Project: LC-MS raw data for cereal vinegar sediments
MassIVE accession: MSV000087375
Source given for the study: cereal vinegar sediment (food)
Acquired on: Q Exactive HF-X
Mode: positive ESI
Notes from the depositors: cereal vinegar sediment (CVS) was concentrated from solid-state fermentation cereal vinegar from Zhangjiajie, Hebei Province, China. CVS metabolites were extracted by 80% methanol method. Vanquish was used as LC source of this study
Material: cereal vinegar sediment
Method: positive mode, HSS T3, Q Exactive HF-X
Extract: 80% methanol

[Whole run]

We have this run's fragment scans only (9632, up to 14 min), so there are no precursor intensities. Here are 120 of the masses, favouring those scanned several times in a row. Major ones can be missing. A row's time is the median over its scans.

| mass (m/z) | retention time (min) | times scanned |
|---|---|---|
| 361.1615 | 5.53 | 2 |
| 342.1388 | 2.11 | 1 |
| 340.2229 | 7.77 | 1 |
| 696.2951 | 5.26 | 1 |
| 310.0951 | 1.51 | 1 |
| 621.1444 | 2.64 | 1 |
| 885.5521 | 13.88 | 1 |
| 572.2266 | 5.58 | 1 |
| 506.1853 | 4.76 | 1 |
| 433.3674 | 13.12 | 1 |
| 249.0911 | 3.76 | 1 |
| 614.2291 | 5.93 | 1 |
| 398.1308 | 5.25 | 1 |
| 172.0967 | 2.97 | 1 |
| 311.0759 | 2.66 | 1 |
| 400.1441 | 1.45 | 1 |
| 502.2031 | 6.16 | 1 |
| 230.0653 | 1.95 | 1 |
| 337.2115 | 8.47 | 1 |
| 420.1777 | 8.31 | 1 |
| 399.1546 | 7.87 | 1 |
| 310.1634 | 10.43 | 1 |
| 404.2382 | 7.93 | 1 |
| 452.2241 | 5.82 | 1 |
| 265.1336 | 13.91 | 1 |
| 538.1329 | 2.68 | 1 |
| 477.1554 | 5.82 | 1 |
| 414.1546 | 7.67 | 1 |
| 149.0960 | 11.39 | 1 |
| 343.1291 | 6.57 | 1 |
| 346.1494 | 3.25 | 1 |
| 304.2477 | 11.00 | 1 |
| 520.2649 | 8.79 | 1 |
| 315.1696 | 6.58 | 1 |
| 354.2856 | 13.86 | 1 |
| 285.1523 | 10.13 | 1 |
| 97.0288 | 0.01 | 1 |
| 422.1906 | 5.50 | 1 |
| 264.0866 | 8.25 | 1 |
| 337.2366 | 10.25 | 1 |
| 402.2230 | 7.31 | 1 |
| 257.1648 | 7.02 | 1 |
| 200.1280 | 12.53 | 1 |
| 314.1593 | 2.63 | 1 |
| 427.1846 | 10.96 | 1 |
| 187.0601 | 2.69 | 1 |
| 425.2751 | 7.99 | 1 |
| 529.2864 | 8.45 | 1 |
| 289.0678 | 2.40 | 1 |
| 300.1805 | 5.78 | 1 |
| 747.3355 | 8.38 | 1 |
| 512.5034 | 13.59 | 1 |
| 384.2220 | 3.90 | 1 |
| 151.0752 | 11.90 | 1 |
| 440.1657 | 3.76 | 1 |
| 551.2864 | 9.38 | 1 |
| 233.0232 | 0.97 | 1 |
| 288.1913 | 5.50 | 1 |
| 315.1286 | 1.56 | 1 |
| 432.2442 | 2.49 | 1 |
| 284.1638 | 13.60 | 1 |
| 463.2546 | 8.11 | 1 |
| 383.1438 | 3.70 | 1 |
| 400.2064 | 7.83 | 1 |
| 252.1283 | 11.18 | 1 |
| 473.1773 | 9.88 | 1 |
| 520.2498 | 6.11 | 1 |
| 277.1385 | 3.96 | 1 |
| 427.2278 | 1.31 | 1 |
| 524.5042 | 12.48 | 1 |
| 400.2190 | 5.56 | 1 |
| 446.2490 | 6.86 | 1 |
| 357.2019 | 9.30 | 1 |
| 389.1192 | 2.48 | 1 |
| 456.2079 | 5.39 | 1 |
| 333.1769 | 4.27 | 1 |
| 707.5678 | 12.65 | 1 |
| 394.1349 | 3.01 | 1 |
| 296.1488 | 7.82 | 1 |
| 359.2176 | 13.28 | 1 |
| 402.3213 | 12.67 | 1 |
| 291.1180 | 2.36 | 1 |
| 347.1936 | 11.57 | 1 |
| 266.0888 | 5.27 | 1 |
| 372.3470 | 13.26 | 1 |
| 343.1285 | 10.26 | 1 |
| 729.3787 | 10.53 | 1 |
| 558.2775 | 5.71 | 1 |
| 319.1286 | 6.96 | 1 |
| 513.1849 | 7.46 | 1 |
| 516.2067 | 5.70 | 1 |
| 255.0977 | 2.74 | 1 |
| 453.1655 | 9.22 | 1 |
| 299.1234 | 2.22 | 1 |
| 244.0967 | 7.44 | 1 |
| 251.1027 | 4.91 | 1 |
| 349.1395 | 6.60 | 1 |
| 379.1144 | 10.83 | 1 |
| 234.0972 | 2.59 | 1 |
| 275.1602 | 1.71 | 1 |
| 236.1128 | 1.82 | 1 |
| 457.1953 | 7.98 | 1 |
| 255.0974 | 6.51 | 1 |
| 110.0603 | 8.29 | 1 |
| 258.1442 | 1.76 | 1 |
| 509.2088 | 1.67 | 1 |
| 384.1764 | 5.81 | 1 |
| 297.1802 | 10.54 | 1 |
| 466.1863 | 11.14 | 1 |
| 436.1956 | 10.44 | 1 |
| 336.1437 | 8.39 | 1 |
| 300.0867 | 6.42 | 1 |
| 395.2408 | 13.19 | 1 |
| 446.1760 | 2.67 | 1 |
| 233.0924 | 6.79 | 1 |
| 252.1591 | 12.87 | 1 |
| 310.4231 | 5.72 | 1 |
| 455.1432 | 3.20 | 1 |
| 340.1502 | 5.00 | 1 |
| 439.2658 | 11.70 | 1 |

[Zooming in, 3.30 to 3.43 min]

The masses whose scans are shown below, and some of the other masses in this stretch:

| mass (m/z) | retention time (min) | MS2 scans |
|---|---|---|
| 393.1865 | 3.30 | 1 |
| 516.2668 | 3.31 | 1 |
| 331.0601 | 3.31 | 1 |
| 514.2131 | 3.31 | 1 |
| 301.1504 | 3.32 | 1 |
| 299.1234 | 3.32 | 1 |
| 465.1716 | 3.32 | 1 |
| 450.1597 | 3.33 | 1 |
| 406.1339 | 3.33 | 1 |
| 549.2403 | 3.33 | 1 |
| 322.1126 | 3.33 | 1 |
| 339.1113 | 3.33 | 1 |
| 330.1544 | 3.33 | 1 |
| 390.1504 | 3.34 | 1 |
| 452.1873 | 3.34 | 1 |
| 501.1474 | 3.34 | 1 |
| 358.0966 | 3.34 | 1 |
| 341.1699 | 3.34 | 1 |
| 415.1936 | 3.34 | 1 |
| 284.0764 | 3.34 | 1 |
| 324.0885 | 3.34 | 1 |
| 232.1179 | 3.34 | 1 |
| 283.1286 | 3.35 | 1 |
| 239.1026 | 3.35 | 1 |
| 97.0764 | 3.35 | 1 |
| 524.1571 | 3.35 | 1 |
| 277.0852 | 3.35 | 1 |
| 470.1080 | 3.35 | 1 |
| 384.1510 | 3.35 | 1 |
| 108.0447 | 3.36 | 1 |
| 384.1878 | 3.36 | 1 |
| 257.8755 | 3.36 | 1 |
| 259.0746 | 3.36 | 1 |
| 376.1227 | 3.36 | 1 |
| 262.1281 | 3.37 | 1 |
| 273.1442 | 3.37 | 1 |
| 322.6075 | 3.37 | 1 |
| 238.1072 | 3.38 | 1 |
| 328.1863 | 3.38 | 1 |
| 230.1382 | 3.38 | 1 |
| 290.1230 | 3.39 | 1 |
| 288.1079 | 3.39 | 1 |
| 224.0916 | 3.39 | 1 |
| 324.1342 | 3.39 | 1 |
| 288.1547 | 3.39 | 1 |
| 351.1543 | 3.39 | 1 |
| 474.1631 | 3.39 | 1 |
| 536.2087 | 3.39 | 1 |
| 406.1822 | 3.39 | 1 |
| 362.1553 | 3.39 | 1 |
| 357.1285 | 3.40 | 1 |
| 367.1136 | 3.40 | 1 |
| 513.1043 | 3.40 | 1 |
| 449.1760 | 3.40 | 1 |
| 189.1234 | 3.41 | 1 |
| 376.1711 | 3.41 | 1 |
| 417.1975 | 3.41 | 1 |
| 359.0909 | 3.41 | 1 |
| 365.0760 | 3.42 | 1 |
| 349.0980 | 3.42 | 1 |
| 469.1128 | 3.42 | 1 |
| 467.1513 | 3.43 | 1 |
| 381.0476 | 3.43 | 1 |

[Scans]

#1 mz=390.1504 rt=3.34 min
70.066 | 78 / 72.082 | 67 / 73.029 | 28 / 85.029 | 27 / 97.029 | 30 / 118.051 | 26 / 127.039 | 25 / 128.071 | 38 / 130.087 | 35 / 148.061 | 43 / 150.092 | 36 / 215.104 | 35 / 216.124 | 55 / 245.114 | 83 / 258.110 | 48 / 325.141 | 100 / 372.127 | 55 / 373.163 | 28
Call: Tentative composition C15H24N3O9+. (p = 0.51).
Peak formulas, by exact mass:
70.066: C4H8N+
72.082: C4H10N+
73.029: C3H5O2+
85.029: C4H5O2+
97.029: C5H5O2+
118.051: C4H8NO3+
127.039: C6H7O3+
128.071: C6H10NO2+
130.087: C6H12NO2+
148.061: C5H10NO4+
150.092: C9H12NO+
215.104: C9H15N2O4+
216.124: C10H18NO4+
245.114: C10H17N2O5+
258.110: C10H16N3O5+

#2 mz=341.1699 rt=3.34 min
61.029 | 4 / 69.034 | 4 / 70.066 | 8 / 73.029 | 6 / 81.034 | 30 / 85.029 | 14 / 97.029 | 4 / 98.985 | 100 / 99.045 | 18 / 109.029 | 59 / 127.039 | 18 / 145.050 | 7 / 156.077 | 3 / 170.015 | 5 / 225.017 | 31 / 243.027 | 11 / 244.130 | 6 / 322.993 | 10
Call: Tentative composition C16H25N2O6+. Another ion of the same compound would help confirm this.

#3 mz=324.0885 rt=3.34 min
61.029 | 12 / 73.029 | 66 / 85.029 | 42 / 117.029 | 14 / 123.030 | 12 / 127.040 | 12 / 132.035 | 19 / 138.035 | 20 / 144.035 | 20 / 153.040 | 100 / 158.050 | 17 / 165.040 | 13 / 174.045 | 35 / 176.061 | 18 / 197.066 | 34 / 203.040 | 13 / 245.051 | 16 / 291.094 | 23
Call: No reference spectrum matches. No confident formula. Small ions: 127.040 C6H7O3+, 85.029 C4H5O2+, 73.029 C3H5O2+, 61.029 C2H5O2+.

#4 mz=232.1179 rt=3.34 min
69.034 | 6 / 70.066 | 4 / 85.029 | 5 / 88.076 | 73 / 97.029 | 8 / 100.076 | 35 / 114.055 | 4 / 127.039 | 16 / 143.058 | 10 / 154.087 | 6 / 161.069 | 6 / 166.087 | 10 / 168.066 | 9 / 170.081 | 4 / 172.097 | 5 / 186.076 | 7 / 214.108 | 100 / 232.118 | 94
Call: The ion is C10H18NO5+. (p = 1.00).
Peak formulas, by exact mass:
69.034: C4H5O+
85.029: C4H5O2+
88.076: C4H10NO+
97.029: C5H5O2+
100.076: C5H10NO+
127.039: C6H7O3+
154.087: C8H12NO2+ (loss of C2H6O3)
166.087: C9H12NO2+
168.066: C8H10NO3+
170.081: C8H12NO3+ (loss of C2H6O2)
172.097: C8H14NO3+ (loss of C2H4O2)
186.076: C8H12NO4+ (loss of C2H6O)
214.108: C10H16NO4+ (loss of H2O)
232.118: C10H18NO5+ (precursor)

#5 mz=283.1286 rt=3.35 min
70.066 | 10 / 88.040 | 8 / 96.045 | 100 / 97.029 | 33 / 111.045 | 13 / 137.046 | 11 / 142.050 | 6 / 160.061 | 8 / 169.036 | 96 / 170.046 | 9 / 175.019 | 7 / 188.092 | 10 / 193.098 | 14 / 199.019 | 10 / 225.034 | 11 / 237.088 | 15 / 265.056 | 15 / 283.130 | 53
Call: Tentative composition C13H19N2O5+. Another ion of the same compound would help confirm this. (p = 0.74).
Peak formulas, by exact mass:
70.066: C4H8N+
88.040: C3H6NO2+
96.045: C5H6NO+
97.029: C5H5O2+
111.045: C6H7O2+
137.046: C4H9O5+
142.050: C6H8NO3+
160.061: C6H10NO4+
170.046: C7H8NO4+
188.092: C8H14NO4+ (loss of C5H5NO)
193.098: C10H13N2O2+ (loss of C3H6O3)
237.088: C11H13N2O4+ (loss of C2H6O)
283.130: C13H19N2O5+ (precursor)

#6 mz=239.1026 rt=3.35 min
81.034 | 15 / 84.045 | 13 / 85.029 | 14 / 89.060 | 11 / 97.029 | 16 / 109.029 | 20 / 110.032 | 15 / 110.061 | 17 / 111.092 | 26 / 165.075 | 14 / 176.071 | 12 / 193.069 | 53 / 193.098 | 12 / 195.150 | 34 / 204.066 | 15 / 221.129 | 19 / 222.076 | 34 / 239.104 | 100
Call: Likely formula C11H14N2O4 ([M+H]+, ion C11H15N2O4+). (p = 0.82).
Peak formulas, by exact mass:
81.034: C5H5O+
84.045: C4H6NO+
85.029: C4H5O2+
89.060: C4H9O2+
97.029: C5H5O2+
109.029: C6H5O2+
110.061: C6H8NO+
111.092: C6H11N2+
176.071: C10H10NO2+ (loss of CH5NO2)
193.098: C10H13N2O2+ (loss of CH2O2)
204.066: C11H10NO3+ (loss of H2O + NH3)
222.076: C11H12NO4+ (loss of NH3)
239.104: C11H15N2O4+ (precursor)

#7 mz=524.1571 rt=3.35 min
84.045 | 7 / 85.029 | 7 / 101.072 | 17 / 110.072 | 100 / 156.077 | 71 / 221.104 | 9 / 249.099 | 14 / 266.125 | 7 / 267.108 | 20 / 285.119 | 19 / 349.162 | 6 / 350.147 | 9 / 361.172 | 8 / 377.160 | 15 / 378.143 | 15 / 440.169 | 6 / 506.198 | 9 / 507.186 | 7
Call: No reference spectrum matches. Candidate ion formulas, none certain: C23H27N5NaO6S+, score 0.10. Small ions: 156.077 C6H10N3O2+, 110.072 C5H8N3+, 101.072 C4H9N2O+, 85.029 C4H5O2+, 84.045 C4H6NO+.

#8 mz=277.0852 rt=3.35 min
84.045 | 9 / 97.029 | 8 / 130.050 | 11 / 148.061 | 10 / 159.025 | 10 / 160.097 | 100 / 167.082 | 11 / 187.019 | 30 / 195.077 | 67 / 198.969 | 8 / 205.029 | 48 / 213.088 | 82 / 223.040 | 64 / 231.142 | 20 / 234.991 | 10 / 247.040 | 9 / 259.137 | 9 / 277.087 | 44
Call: Tentative composition C10H17N2O5S+. (p = 0.53).
Peak formulas, by exact mass:
84.045: C4H6NO+
97.029: C5H5O2+
130.050: C5H8NO3+
148.061: C5H10NO4+
160.097: C7H14NO3+
167.082: C8H11N2O2+
187.019: C6H7N2O3S+ (loss of C4H10O2)
195.077: C9H11N2O3+
205.029: C6H9N2O4S+ (loss of C4H8O)
213.088: C9H13N2O4+ (loss of CH4OS)
223.040: C6H11N2O5S+ (loss of C4H6)
277.087: C10H17N2O5S+ (precursor)

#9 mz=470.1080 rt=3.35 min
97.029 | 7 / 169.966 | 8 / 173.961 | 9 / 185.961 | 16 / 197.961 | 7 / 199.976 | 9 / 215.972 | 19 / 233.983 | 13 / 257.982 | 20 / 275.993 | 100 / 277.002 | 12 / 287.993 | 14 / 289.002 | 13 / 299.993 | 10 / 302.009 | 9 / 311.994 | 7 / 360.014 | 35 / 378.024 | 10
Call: Probably not a sample metabolite as such: iron adduct ion, FeC16H30O12+. (p = 0.70)

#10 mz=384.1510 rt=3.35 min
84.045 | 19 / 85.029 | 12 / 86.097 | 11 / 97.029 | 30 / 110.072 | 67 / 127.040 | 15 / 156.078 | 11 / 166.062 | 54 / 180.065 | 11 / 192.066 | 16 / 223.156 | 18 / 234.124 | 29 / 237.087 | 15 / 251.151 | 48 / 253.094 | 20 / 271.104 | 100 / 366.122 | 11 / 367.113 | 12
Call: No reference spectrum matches. Candidate ion formulas, none certain: C15H22N5O7+, score 0.23. Small ions: 156.078 C6H10N3O2+, 127.040 C6H7O3+, 110.072 C5H8N3+, 97.029 C5H5O2+, 86.097 C5H12N+, 85.029 C4H5O2+, 84.045 C4H6NO+.

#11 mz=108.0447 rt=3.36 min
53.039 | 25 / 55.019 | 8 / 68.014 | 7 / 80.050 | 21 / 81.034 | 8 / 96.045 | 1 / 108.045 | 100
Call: Tentative composition C6H6NO+. (p = 0.86).
Candidates for C6H7NO2 [M+H-H2O]+, with the chance of each:
3-amino-4-hydroxycyclohexa-2,5-dien-1-one, NC1=CC(=O)C=CC1O, p=17%
6-(hydroxymethyl)pyridin-3-ol, OCc1ccc(O)cn1, p=7%
2-(hydroxymethyl)-3H-pyridin-4-one, O=C1C=CN=C(CO)C1, p=5%
not listed, p=71%
Peak formulas, by exact mass:
53.039: C4H5+ (loss of C2HNO)
55.019: C3H3O+ (loss of C3H3N)
68.014: C3H2NO+ (loss of C3H4)
80.050: C5H6N+ (loss of CO)
81.034: C5H5O+ (loss of HCN)
108.045: C6H6NO+ (precursor)

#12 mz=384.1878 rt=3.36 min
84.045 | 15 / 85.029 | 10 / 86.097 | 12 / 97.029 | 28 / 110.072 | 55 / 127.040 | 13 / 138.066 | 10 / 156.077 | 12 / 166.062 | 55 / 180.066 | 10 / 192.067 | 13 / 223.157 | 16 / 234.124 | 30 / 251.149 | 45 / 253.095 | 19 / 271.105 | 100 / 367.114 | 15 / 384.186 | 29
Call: Tentative composition C16H26N5O6+. (p = 0.56).
Peak formulas, by exact mass:
84.045: C4H6NO+
85.029: C4H5O2+
86.097: C5H12N+
97.029: C5H5O2+
110.072: C5H8N3+
127.040: C6H7O3+
138.066: C6H8N3O+
156.077: C6H10N3O2+
166.062: C7H8N3O2+
180.066: C9H10NO3+
192.067: C10H10NO3+
223.157: C11H19N4O+
234.124: C12H16N3O2+
251.149: C11H23O6+
253.095: C10H13N4O4+
271.105: C10H15N4O5+
384.186: C16H26N5O6+ (precursor)

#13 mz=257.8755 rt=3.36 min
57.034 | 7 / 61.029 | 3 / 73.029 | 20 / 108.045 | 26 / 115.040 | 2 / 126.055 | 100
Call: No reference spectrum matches. No confident formula.

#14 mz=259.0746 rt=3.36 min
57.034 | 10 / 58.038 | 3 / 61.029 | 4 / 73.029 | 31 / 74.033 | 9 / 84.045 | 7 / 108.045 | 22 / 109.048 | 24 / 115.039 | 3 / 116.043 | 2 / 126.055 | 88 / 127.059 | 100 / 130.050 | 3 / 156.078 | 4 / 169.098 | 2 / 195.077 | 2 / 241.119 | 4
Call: Tentative composition C10H15N2O4S+. The call may need more than this one scan. (p = 0.55).
Peak formulas, by exact mass:
57.034: C3H5O+
61.029: C2H5O2+
73.029: C3H5O2+
84.045: C4H6NO+
108.045: C6H6NO+
126.055: C6H8NO2+
127.059: C7H11S+

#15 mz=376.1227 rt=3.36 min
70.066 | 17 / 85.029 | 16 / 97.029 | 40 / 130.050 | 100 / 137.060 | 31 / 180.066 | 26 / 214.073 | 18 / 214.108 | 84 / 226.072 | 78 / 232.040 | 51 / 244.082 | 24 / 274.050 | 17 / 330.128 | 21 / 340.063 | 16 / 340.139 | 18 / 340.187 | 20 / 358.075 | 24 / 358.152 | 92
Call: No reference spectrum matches. No confident formula. Losses from the precursor: C5H8O4 to 244.082. Small ions: 130.050 C5H8NO3+, 97.029 C5H5O2+, 85.029 C4H5O2+.

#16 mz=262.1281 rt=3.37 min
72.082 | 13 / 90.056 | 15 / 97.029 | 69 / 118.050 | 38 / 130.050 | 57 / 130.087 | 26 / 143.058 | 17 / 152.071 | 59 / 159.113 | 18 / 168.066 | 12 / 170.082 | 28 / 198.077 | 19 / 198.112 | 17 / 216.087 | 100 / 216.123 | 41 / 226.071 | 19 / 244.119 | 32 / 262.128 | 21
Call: The ion is C11H20NO6+. (p = 1.00). Likely class: Carboxylic acids and derivatives.
Peak formulas, by exact mass:
72.082: C4H10N+
90.056: C3H8NO2+
97.029: C5H5O2+
118.050: C4H8NO3+
130.050: C5H8NO3+
130.087: C6H12NO2+
152.071: C8H10NO2+
168.066: C8H10NO3+
170.082: C8H12NO3+ (loss of C3H8O3)
198.077: C9H12NO4+
198.112: C10H16NO3+ (loss of CH2O2 + H2O)
216.087: C9H14NO5+ (loss of C2H6O)
216.123: C10H18NO4+ (loss of CH2O2)
244.119: C11H18NO5+ (loss of H2O)
262.128: C11H20NO6+ (precursor)

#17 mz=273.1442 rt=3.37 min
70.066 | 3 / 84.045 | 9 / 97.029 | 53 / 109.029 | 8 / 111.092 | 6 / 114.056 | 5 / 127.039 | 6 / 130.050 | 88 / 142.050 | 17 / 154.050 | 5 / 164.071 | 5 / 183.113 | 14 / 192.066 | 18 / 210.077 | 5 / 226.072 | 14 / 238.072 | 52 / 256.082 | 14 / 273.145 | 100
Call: The ion is C12H21N2O5+. Another ion of the same compound would help confirm this. (p = 0.93).
Peak formulas, by exact mass:
84.045: C4H6NO+
97.029: C5H5O2+
109.029: C6H5O2+
111.092: C6H11N2+
114.056: C5H8NO2+
127.039: C6H7O3+
130.050: C5H8NO3+
142.050: C6H8NO3+
154.050: C7H8NO3+
164.071: C9H10NO2+
183.113: C9H15N2O2+ (loss of C3H6O3)
192.066: C10H10NO3+
210.077: C10H12NO4+
273.145: C12H21N2O5+ (precursor)

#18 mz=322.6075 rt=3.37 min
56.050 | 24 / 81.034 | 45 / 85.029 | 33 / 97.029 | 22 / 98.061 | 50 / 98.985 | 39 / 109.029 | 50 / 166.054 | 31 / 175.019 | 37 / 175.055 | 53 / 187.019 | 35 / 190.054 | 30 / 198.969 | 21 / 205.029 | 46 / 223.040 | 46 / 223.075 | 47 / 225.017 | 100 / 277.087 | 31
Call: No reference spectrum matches. No confident formula. Small ions: 109.029 C6H5O2+, 98.061 C5H8NO+, 97.029 C5H5O2+, 85.029 C4H5O2+, 81.034 C5H5O+, 56.050 C3H6N+.

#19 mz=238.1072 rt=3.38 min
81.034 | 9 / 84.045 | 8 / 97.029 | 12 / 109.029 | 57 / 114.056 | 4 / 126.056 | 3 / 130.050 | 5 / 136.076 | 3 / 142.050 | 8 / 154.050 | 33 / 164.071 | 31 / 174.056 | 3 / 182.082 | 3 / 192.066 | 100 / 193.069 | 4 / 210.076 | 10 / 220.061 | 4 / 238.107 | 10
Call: Likely formula C12H15NO4 ([M+H]+, ion C12H16NO4+). (p = 0.74).
Peak formulas, by exact mass:
81.034: C5H5O+
84.045: C4H6NO+
97.029: C5H5O2+
109.029: C6H5O2+
114.056: C5H8NO2+
130.050: C5H8NO3+
142.050: C6H8NO3+ (loss of C6H8O)
154.050: C7H8NO3+ (loss of C5H8O)
164.071: C9H10NO2+ (loss of C3H6O2)
192.066: C10H10NO3+ (loss of C2H6O)
210.076: C10H12NO4+ (loss of C2H4)
238.107: C12H16NO4+ (precursor)

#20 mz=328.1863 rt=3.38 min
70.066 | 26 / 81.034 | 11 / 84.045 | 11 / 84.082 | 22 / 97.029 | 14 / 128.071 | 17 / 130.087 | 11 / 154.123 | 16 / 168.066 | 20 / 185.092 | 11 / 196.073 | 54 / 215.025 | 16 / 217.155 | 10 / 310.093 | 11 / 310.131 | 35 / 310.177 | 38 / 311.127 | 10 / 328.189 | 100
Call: Tentative composition C15H26N3O5+. (p = 0.72).
Peak formulas, by exact mass:
70.066: C4H8N+
81.034: C5H5O+
84.045: C4H6NO+
84.082: C5H10N+
97.029: C5H5O2+
128.071: C6H10NO2+
130.087: C6H12NO2+
154.123: C9H16NO+
168.066: C8H10NO3+
185.092: C8H13N2O3+
196.073: C8H10N3O3+
217.155: C10H21N2O3+
310.177: C15H24N3O4+ (loss of H2O)
328.189: C15H26N3O5+ (precursor)

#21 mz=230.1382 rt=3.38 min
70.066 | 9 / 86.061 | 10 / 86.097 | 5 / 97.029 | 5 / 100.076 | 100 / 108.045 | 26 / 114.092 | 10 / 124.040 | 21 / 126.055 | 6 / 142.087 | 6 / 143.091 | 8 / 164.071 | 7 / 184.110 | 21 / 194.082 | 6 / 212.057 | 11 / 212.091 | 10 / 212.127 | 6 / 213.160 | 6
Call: The ion is C11H20NO4+. (p = 0.99).
Peak formulas, by exact mass:
70.066: C4H8N+
86.061: C4H8NO+
86.097: C5H12N+
97.029: C5H5O2+
100.076: C5H10NO+
108.045: C6H6NO+
114.092: C6H12NO+
124.040: C6H6NO2+
126.055: C6H8NO2+
142.087: C7H12NO2+ (loss of C4H8O2)
164.071: C9H10NO2+

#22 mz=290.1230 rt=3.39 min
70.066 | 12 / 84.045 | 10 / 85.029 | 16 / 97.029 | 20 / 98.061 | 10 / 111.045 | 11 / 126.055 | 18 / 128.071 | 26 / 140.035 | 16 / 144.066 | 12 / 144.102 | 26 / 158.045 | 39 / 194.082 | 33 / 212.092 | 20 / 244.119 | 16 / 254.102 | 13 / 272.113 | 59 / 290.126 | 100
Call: The ion is C12H20NO7+. (p = 1.00).
Peak formulas, by exact mass:
70.066: C4H8N+
84.045: C4H6NO+
85.029: C4H5O2+
97.029: C5H5O2+
98.061: C5H8NO+
111.045: C6H7O2+
126.055: C6H8NO2+
128.071: C6H10NO2+
140.035: C6H6NO3+
144.066: C6H10NO3+
144.102: C7H14NO2+
158.045: C6H8NO4+
194.082: C10H12NO3+
212.092: C10H14NO4+ (loss of C2H6O3)
244.119: C11H18NO5+ (loss of CH2O2)
272.113: C12H18NO6+ (loss of H2O)
290.126: C12H20NO7+ (precursor)

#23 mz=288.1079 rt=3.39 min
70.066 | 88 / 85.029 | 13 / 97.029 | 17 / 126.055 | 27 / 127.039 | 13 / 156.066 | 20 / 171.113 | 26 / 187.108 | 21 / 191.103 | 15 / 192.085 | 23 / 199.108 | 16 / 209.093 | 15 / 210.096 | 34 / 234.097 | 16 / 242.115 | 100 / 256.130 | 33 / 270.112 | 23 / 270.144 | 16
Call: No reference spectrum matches. No confident formula. Losses from the precursor: C5H8O4 to 156.066, C6H10O5 to 126.055, C8H13NO5 to 85.029. Small ions: 127.039 C6H7O3+, 126.055 C6H8NO2+, 97.029 C5H5O2+, 85.029 C4H5O2+, 70.066 C4H8N+.

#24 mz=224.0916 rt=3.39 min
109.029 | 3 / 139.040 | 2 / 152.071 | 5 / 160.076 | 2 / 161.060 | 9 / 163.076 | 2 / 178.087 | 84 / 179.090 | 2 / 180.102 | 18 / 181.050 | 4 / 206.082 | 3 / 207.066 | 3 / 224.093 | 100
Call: Likely formula C11H13NO4 ([M+H]+, ion C11H14NO4+). (p = 0.94).
Candidates for C11H13NO4 [M+H]+, with the chance of each:
CC1(C(=O)O)NCCc2cc(O)c(O)cc21, p=23%
3-(3,4-dihydroxyphenyl)-2-(ethylideneamino)propanoic acid, CC=NC(Cc1ccc(O)c(O)c1)C(=O)O, p=7%
CC1NC(C(=O)O)Cc2cc(O)c(O)cc21, p=5%
not listed, p=65%
Peak formulas, by exact mass:
152.071: C8H10NO2+ (loss of C3H4O2)
161.060: C10H9O2+ (loss of CH5NO2)
178.087: C10H12NO2+ (loss of CH2O2)
180.102: C10H14NO2+ (loss of CO2)
181.050: C9H9O4+ (loss of C2H5N)
206.082: C11H12NO3+ (loss of H2O)
224.093: C11H14NO4+ (precursor)

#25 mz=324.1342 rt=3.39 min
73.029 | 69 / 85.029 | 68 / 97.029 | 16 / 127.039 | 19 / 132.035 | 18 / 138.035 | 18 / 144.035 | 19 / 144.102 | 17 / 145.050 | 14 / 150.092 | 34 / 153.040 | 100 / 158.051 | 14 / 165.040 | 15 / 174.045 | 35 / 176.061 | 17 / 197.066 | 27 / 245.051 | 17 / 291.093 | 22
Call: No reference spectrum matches. No confident formula. Small ions: 150.092 C9H12NO+, 145.050 C6H9O4+, 144.102 C7H14NO2+, 127.039 C6H7O3+, 97.029 C5H5O2+, 85.029 C4H5O2+, 73.029 C3H5O2+.

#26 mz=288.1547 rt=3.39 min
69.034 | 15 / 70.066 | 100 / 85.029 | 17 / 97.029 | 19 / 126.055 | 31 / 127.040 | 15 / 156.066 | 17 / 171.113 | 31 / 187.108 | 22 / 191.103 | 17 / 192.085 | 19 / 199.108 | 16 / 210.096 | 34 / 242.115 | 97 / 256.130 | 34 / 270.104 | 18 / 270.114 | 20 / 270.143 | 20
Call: Likely formula C12H21N3O5 ([M+H]+, ion C12H22N3O5+). (p = 0.97).
Peak formulas, by exact mass:
69.034: C4H5O+
70.066: C4H8N+
85.029: C4H5O2+
97.029: C5H5O2+
126.055: C6H8NO2+
127.040: C6H7O3+
156.066: C7H10NO3+
171.113: C8H15N2O2+
187.108: C8H15N2O3+
191.103: C7H15N2O4+ (loss of C5H7NO)
199.108: C9H15N2O3+ (loss of C3H7NO2)
242.115: C10H16N3O4+ (loss of C2H6O)
256.130: C11H18N3O4+ (loss of CH4O)

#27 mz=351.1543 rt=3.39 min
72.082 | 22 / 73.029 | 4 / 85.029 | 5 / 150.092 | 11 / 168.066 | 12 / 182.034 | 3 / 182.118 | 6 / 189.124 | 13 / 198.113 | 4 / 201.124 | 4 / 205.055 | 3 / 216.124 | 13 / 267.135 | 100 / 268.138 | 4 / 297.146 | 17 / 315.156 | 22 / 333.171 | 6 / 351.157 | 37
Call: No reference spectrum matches. Candidate ion formulas, none certain: C17H23N2O6+, score 0.77. Top candidate: [M+H]+ of C17H22N2O6. If C17H23N2O6+: assigned product ions: 297.146 C14H21N2O5+, 267.135 C13H19N2O4+, 216.124 C10H18NO4+, 201.124 C9H17N2O3+, 198.113 C10H16NO3+, 189.124 C8H17N2O3+, 182.118 C10H16NO2+, 168.066 C8H10NO3+, 150.092 C9H12NO+, 85.029 C4H5O2+, 73.029 C3H5O2+, 72.082 C4H10N+.

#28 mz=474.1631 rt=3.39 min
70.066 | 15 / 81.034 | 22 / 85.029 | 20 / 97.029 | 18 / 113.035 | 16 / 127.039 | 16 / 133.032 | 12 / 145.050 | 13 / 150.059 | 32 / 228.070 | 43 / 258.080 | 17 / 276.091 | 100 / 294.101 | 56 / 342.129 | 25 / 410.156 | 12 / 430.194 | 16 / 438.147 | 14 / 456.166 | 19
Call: Likely formula C17H31NO12S ([M+H]+, ion C17H32NO12S+). (p = 0.86).
Peak formulas, by exact mass:
70.066: C4H8N+
81.034: C5H5O+
85.029: C4H5O2+
97.029: C5H5O2+
127.039: C6H7O3+
133.032: C5H9O2S+
145.050: C6H9O4+
150.059: C5H12NO2S+
228.070: C10H14NO3S+
258.080: C11H16NO4S+
276.091: C11H18NO5S+
430.194: C16H32NO12+ (loss of CS)

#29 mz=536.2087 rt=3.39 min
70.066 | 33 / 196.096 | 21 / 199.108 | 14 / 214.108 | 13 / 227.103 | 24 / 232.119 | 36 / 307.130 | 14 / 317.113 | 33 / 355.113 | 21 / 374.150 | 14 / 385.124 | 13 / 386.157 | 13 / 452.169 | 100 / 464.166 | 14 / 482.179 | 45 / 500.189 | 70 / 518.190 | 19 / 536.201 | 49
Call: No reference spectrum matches. No confident formula. Losses from the precursor: 2 H2O to 500.189, 3 H2O to 482.179. Small ions: 70.066 C4H8N+.

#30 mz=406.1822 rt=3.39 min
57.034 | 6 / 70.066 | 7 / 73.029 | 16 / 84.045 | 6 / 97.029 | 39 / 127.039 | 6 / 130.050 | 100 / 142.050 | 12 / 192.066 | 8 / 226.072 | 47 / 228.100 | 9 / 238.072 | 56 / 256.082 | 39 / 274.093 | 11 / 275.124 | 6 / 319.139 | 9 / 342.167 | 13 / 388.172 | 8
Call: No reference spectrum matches. No confident formula. Small ions: 142.050 C6H8NO3+, 130.050 C5H8NO3+, 127.039 C6H7O3+, 97.029 C5H5O2+, 84.045 C4H6NO+, 73.029 C3H5O2+, 70.066 C4H8N+.

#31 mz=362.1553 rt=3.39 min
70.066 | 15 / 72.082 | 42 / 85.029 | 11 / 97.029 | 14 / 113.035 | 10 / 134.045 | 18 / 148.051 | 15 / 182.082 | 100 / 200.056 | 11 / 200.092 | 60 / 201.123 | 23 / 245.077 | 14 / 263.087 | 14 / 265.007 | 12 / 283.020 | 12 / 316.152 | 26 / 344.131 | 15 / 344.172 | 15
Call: Likely formula C14H23N3O8 ([M+H]+, ion C14H24N3O8+). (p = 0.96).
Peak formulas, by exact mass:
70.066: C4H8N+
72.082: C4H10N+
85.029: C4H5O2+
97.029: C5H5O2+
113.035: C4H5N2O2+
134.045: C4H8NO4+
148.051: C7H6N3O+
182.082: C9H12NO3+
200.056: C8H10NO5+
200.092: C9H14NO4+
201.123: C9H17N2O3+
316.152: C13H22N3O6+ (loss of CH2O2)

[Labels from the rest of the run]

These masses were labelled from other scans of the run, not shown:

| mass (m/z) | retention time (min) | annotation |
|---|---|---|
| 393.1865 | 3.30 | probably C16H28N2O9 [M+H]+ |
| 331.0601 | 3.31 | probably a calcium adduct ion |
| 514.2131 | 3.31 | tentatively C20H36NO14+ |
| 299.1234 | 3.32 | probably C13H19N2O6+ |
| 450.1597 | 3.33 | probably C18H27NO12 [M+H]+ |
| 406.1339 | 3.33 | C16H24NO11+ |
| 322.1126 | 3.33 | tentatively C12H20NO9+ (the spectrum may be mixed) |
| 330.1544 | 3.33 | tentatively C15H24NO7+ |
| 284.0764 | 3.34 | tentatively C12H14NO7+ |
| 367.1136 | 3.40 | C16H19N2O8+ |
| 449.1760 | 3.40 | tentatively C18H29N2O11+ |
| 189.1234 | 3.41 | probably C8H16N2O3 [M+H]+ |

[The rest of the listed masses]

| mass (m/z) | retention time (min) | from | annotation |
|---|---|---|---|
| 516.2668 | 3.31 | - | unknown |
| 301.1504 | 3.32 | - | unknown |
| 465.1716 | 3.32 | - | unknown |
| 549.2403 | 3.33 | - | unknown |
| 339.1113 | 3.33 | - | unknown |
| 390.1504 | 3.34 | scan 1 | tentatively C15H24N3O9+ |
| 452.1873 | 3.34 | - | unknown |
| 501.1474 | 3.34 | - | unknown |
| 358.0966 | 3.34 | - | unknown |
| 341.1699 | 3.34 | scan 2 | tentatively C16H25N2O6+ |
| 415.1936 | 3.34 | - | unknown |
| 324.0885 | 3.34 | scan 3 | unknown |
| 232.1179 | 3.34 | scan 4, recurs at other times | C10H18NO5+ (perhaps background, or a peak's tail) |
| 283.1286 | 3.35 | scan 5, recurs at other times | tentatively C13H19N2O5+ (perhaps background, or a peak's tail) |
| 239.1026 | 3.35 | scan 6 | probably C11H14N2O4 [M+H]+ |
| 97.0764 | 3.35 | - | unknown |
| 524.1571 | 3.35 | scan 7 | unknown |
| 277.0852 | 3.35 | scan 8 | tentatively C10H17N2O5S+ |
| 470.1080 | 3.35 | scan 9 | probably an iron adduct ion |
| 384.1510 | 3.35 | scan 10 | unknown |
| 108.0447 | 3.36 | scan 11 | tentatively C6H6NO+ |
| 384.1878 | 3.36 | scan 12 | tentatively C16H26N5O6+ |
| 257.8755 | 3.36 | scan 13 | unknown |
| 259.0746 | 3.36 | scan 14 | tentatively C10H15N2O4S+ |
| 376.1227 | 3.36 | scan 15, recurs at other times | unknown (perhaps background, or a peak's tail) |
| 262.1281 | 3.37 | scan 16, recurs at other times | C11H20NO6+ (perhaps background, or a peak's tail) |
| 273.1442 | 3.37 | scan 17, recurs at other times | probably C12H21N2O5+ (perhaps background, or a peak's tail) |
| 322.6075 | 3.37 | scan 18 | unknown |
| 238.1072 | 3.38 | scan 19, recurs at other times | probably C12H15NO4 [M+H]+ (perhaps background, or a peak's tail) |
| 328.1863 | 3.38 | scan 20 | tentatively C15H26N3O5+ |
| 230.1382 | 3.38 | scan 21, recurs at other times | C11H20NO4+ (perhaps background, or a peak's tail) |
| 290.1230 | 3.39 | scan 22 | C12H20NO7+ |
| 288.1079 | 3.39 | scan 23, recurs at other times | unknown (perhaps background, or a peak's tail) |
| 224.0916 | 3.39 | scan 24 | probably C11H13NO4 [M+H]+ |
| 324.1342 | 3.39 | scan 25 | unknown |
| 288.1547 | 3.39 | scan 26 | probably C12H21N3O5 [M+H]+ |
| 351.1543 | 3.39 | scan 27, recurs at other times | unknown (perhaps background, or a peak's tail) |
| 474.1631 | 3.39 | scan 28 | probably C17H31NO12S [M+H]+ |
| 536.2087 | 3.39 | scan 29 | unknown |
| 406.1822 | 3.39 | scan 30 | unknown |
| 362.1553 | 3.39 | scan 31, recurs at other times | probably C14H23N3O8 [M+H]+ (perhaps background, or a peak's tail) |
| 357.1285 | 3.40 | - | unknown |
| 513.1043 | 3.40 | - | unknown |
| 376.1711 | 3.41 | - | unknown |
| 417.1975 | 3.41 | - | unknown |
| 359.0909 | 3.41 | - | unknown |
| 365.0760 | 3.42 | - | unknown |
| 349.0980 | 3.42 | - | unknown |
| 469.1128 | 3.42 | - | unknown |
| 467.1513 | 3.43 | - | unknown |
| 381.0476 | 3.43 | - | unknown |